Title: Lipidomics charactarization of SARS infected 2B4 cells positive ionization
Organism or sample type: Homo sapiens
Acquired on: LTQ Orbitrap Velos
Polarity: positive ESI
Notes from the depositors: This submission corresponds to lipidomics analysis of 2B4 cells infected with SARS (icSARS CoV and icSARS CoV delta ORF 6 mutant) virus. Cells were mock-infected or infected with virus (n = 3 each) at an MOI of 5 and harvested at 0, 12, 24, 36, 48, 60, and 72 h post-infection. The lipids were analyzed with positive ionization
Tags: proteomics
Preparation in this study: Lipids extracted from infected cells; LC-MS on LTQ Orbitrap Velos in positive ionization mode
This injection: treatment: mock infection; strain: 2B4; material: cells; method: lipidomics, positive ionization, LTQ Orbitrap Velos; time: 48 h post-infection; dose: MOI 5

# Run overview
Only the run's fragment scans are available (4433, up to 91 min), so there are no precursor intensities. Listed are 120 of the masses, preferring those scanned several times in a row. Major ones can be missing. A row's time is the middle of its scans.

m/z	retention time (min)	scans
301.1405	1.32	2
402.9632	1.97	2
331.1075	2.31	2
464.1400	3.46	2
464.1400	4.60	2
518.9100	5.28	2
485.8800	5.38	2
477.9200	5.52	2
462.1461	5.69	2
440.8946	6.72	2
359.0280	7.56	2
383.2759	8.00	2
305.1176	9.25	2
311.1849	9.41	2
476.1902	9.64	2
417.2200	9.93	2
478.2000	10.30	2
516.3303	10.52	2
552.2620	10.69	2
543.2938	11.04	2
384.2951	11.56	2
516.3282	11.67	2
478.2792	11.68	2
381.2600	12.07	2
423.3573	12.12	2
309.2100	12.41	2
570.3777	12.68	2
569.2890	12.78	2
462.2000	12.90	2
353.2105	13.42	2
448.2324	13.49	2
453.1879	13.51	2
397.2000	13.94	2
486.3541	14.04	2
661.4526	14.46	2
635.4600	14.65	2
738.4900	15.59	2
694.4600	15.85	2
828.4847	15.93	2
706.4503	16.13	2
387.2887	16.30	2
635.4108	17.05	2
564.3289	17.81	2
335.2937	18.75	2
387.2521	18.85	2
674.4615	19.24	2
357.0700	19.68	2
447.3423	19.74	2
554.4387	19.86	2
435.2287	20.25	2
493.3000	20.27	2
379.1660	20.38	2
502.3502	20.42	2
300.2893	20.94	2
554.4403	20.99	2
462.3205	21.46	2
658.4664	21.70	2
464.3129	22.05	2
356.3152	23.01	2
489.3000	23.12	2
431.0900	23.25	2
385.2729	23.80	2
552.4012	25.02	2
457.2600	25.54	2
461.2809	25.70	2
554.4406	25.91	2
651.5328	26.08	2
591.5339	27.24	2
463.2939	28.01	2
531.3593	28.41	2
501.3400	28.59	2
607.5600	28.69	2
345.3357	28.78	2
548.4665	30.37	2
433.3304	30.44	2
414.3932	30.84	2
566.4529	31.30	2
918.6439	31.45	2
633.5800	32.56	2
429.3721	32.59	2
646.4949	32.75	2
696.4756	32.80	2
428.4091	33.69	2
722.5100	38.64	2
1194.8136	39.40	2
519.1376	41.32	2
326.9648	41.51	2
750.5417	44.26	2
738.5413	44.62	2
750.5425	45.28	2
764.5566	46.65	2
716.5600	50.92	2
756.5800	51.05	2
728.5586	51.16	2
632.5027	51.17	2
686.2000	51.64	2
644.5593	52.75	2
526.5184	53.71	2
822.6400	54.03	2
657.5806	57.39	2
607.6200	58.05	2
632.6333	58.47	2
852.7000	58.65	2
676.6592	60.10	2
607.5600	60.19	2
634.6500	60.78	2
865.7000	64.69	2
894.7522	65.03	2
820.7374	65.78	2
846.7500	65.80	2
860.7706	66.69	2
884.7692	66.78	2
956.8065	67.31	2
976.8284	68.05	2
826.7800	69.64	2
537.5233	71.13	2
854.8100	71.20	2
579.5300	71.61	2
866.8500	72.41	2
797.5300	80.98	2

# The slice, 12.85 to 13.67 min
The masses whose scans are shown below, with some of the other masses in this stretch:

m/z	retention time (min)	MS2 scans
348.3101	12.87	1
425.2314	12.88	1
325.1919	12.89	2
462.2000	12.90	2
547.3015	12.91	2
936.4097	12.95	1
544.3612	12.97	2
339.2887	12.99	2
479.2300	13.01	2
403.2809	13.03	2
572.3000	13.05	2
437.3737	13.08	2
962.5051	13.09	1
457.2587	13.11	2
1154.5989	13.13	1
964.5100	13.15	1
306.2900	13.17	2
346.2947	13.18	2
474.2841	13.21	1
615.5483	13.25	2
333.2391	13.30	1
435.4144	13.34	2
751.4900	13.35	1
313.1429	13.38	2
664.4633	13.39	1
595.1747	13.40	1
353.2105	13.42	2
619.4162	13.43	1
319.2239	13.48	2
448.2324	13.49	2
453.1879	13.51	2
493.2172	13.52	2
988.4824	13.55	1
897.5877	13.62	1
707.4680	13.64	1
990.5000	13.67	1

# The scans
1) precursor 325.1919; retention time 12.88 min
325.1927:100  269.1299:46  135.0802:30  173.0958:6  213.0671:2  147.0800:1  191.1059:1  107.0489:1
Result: Losses from the precursor: C4H8 to 269.1299. Fragments with one fitting formula: 135.0802 C9H11O+. Candidate ion formulas, none certain: C18H30O3P+ 0.30; C19H30ClO2+ 0.19.

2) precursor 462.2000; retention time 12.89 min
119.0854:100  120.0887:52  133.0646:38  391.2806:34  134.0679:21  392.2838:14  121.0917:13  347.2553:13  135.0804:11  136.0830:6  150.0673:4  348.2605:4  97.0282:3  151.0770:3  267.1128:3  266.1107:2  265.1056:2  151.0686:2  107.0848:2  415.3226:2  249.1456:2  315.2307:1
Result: Ion formula probably C26H28N3O5+. This scan alone may not settle the call.
Peak assignments:
  119.0854: C9H11+
  133.0646: C9H9O+
  135.0804: C9H11O+

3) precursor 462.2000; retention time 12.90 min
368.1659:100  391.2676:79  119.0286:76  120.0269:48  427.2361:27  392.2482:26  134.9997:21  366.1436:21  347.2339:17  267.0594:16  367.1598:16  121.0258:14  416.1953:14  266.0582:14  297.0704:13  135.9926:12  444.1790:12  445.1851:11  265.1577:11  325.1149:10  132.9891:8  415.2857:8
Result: Ion formula probably C26H28N3O5+. This scan alone may not settle the call. Much of the strong signal is not assigned to this ion.

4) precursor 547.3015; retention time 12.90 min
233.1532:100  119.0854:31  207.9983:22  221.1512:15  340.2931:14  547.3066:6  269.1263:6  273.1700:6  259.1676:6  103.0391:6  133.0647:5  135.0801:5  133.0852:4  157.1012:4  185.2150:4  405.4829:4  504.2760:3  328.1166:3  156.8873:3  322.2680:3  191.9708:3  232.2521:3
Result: Fragments with one fitting formula: 119.0854 C9H11+, 103.0391 C4H7O3+.

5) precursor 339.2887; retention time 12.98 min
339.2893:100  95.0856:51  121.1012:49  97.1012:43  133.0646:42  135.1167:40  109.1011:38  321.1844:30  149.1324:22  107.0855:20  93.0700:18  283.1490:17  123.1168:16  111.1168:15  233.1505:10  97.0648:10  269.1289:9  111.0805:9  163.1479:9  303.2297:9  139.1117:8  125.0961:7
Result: C21H39O3+; most likely C21H40O4 as [M+H-H2O]+. No structure assigned.
Peak assignments:
  93.0700: C7H9+
  95.0856: C7H11+
  97.0648: C6H9O+
  97.1012: C7H13+
  107.0855: C8H11+
  109.1011: C8H13+
  111.0805: C7H11O+
  111.1168: C8H15+
  121.1012: C9H13+
  123.1168: C9H15+
  125.0961: C8H13O+
  133.0646: C9H9O+
  135.1167: C10H15+
  139.1117: C9H15O+
  149.1324: C11H17+
  163.1479: C12H19+
  339.2893: C21H39O3+ precursor

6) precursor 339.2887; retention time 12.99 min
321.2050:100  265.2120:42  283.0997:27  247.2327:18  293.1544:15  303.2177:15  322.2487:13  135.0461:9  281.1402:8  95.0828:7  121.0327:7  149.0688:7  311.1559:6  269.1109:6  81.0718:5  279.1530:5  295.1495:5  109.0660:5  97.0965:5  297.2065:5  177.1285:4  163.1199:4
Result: Ion formula C21H39O3+; adduct and structure open. This scan alone may not settle the call. Much of the strong signal is not assigned to this ion.

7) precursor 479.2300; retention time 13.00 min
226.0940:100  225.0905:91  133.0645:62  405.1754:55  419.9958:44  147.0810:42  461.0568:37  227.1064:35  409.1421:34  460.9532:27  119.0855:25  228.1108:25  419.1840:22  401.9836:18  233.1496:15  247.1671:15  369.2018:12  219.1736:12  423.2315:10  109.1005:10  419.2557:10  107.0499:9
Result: Fragments with one fitting formula: 119.0855 C9H11+, 109.1005 C8H13+.

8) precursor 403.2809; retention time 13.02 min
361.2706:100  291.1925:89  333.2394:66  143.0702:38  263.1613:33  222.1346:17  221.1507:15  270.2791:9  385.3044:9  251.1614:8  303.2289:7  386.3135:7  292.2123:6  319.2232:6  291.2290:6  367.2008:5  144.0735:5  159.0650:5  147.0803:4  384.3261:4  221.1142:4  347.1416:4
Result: Losses from the precursor: C2H2O to 361.2706. Fragments with one fitting formula: 159.0650 C7H11O4+, 143.0702 C7H11O3+. Candidate ion formulas, none certain: C23H40NaO4+ 0.10.

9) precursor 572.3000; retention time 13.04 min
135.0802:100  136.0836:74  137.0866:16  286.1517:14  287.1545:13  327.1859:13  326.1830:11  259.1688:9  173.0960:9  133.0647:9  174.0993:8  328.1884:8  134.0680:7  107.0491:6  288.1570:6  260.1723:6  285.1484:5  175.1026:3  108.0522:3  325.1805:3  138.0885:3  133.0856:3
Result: Fragments with one fitting formula: 135.0802 C9H11O+, 107.0491 C7H7O+.

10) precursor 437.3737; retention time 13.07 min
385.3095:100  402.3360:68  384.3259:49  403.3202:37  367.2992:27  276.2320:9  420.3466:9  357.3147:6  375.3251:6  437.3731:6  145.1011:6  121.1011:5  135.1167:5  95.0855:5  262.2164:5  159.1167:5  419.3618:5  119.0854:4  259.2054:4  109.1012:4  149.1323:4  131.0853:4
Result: Ion formula probably C26H49N2O3+. This scan alone may not settle the call.

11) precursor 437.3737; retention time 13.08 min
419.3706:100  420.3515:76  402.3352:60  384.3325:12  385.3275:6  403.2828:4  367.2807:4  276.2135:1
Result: Ion formula probably C26H49N2O3+.

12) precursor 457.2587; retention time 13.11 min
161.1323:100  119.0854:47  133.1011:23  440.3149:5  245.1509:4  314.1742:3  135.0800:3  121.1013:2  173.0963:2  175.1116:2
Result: Ion formula probably C27H37O6+. This scan alone may not settle the call.
Peak assignments:
  119.0854: C9H11+
  133.1011: C10H13+
  161.1323: C12H17+

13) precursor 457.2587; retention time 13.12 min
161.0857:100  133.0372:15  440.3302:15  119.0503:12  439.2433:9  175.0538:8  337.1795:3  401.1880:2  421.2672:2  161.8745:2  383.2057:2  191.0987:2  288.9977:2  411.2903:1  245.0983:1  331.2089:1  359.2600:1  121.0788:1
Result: Ion formula probably C27H37O6+. This scan alone may not settle the call. Much of the strong signal is not assigned to this ion.

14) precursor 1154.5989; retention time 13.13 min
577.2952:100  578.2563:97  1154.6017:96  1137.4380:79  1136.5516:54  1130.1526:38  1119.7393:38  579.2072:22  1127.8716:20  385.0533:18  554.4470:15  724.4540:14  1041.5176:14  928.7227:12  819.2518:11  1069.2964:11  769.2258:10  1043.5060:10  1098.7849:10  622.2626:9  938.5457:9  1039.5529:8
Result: Ion formula probably C72H84NO12+. This ion alone may not settle the call. Much of the strong signal is not assigned to this ion.

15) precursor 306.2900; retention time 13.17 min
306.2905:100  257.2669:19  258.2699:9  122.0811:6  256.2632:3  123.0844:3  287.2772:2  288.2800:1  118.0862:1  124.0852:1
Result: Not annotated.

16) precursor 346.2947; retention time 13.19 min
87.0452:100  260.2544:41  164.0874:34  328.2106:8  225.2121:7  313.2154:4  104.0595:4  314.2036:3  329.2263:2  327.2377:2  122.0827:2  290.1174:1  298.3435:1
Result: Ion formula C19H40NO4+; adduct and structure open. This scan alone may not settle the call.

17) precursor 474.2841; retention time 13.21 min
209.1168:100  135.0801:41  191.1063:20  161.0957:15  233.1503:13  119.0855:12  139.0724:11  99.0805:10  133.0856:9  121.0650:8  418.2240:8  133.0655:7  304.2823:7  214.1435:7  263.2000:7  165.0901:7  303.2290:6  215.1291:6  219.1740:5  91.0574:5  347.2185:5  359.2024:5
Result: C27H40NO6+; most likely C27H36O6 as [M+NH4]+. No structure assigned. Likely class: Benzene and substituted derivatives.
Peak assignments:
  99.0805: C6H11O+
  119.0855: C9H11+
  121.0650: C8H9O+
  133.0655: C9H9O+
  135.0801: C9H11O+
  161.0957: C11H13O+
  165.0901: C10H13O2+
  191.1063: C12H15O2+
  209.1168: C12H17O3+
  214.1435: C11H20NO3+
  219.1740: C15H23O+
  263.2000: C17H27O2+

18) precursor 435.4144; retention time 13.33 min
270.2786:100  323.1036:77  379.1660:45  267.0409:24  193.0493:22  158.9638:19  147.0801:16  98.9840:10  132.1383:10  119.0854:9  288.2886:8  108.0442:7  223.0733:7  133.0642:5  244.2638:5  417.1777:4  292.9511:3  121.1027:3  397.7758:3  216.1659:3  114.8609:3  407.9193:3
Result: Fragments with one fitting formula: 132.1383 C7H18NO+, 119.0854 C9H11+, 108.0442 C6H6NO+.

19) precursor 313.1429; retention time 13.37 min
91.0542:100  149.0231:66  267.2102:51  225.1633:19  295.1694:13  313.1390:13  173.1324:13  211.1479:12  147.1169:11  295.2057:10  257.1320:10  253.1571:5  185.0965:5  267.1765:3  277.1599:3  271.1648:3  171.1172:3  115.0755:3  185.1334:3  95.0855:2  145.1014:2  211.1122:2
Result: Likely Benzyl butyl phthalate, CCCCOC(=O)c1ccccc1C(=O)OCc1ccccc1 or a close isomer (C19H20O4, [M+H]+). Likely class: Benzene and substituted derivatives.
Peak assignments:
  91.0542: C7H7+
  147.1169: C11H15+
  149.0231: C8H5O3+
  173.1324: C13H17+
  185.0965: C13H13O+
  211.1479: C16H19+
  225.1633: C17H21+ loss of C2O4

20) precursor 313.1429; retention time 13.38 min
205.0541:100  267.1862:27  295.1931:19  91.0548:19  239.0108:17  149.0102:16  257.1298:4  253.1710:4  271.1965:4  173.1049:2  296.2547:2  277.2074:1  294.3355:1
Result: Ion formula C19H21O4+; adduct and structure open. This scan alone may not settle the call. Much of the strong signal is not assigned to this ion.

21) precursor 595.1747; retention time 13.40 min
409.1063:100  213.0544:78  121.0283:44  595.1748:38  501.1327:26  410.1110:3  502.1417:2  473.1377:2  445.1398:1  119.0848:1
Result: Ion formula probably C38H27O7+.
Peak assignments:
  121.0283: C7H5O2+
  213.0544: C13H9O3+
  409.1063: C26H17O5+
  501.1327: C32H21O6+ loss of C6H6O
  595.1748: C38H27O7+ precursor

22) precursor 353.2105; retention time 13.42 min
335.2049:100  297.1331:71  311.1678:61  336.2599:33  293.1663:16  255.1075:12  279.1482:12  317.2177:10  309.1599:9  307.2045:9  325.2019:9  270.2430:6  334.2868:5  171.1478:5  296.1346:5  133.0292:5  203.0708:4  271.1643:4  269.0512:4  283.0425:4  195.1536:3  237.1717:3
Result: Ion formula probably C23H29O3+. This scan alone may not settle the call. Much of the strong signal is not assigned to this ion.

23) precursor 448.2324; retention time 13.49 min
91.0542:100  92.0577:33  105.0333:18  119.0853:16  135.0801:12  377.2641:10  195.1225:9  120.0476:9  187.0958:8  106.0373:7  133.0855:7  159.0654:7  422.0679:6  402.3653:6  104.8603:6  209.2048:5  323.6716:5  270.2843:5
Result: Fragments with one fitting formula: 135.0801 C9H11O+, 133.0855 C6H13O3+, 119.0853 C9H11+, 91.0542 C7H7+. Possible markers: 91.0542 (benzyl or tropylium).

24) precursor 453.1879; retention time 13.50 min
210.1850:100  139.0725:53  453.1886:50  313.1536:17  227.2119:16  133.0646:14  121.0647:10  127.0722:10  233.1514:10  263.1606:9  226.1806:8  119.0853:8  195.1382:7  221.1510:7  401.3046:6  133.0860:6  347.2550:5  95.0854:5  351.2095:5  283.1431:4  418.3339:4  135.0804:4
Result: Fragments with one fitting formula: 133.0860 C6H13O3+, 121.0647 C8H9O+, 119.0853 C9H11+, 95.0854 C7H11+.

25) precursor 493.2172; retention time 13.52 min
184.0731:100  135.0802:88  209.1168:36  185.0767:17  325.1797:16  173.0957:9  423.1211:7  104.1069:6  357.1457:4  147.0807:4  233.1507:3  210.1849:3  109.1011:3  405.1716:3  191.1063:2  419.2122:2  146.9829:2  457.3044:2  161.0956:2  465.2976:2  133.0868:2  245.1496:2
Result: Fragments with one fitting formula: 135.0802 C9H11O+, 104.1069 C5H14NO+. Candidate ion formulas, none certain: C24H33N2O9+ 0.45.

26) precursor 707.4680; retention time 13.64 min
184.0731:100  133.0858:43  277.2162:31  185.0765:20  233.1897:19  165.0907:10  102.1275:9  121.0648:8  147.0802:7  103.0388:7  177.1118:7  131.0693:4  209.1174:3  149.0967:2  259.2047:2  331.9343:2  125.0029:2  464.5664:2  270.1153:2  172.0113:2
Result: Fragments with one fitting formula: 133.0858 C6H13O3+, 121.0648 C8H9O+, 103.0388 C4H7O3+, 102.1275 C6H16N+. Possible markers: 133.0858 (polyethylene glycol unit).

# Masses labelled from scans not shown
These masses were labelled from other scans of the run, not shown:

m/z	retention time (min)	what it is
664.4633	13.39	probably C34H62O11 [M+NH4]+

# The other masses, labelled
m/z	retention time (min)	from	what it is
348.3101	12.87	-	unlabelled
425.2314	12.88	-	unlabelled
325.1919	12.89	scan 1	unlabelled
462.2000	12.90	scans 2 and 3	tentatively C26H28N3O5+
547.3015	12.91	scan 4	unlabelled
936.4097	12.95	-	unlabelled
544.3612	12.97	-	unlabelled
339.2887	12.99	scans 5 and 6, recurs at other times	probably C21H40O4 [M+H-H2O]+ (perhaps background, or a peak's tail)
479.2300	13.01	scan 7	unlabelled
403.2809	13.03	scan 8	unlabelled
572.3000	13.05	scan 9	unlabelled
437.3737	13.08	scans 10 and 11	tentatively C26H49N2O3+
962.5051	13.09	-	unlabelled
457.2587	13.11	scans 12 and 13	tentatively C27H37O6+
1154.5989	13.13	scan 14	tentatively C72H84NO12+ (the spectrum may be mixed)
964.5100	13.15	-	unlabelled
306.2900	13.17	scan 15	unlabelled
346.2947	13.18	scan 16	probably C19H40NO4+
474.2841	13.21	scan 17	probably C27H36O6 [M+NH4]+
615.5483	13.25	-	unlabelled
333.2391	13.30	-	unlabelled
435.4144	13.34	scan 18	unlabelled
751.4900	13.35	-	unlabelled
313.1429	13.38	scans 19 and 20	likely Benzyl butyl phthalate or an isomer, C19H20O4 [M+H]+, usually a lab contaminant
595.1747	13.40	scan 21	tentatively C38H27O7+
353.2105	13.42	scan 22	tentatively C23H29O3+ (the spectrum may be mixed)
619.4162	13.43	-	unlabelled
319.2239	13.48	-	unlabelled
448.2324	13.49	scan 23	unlabelled
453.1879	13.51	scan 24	unlabelled
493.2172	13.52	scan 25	unlabelled
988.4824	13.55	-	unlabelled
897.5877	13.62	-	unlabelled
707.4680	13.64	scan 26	unlabelled
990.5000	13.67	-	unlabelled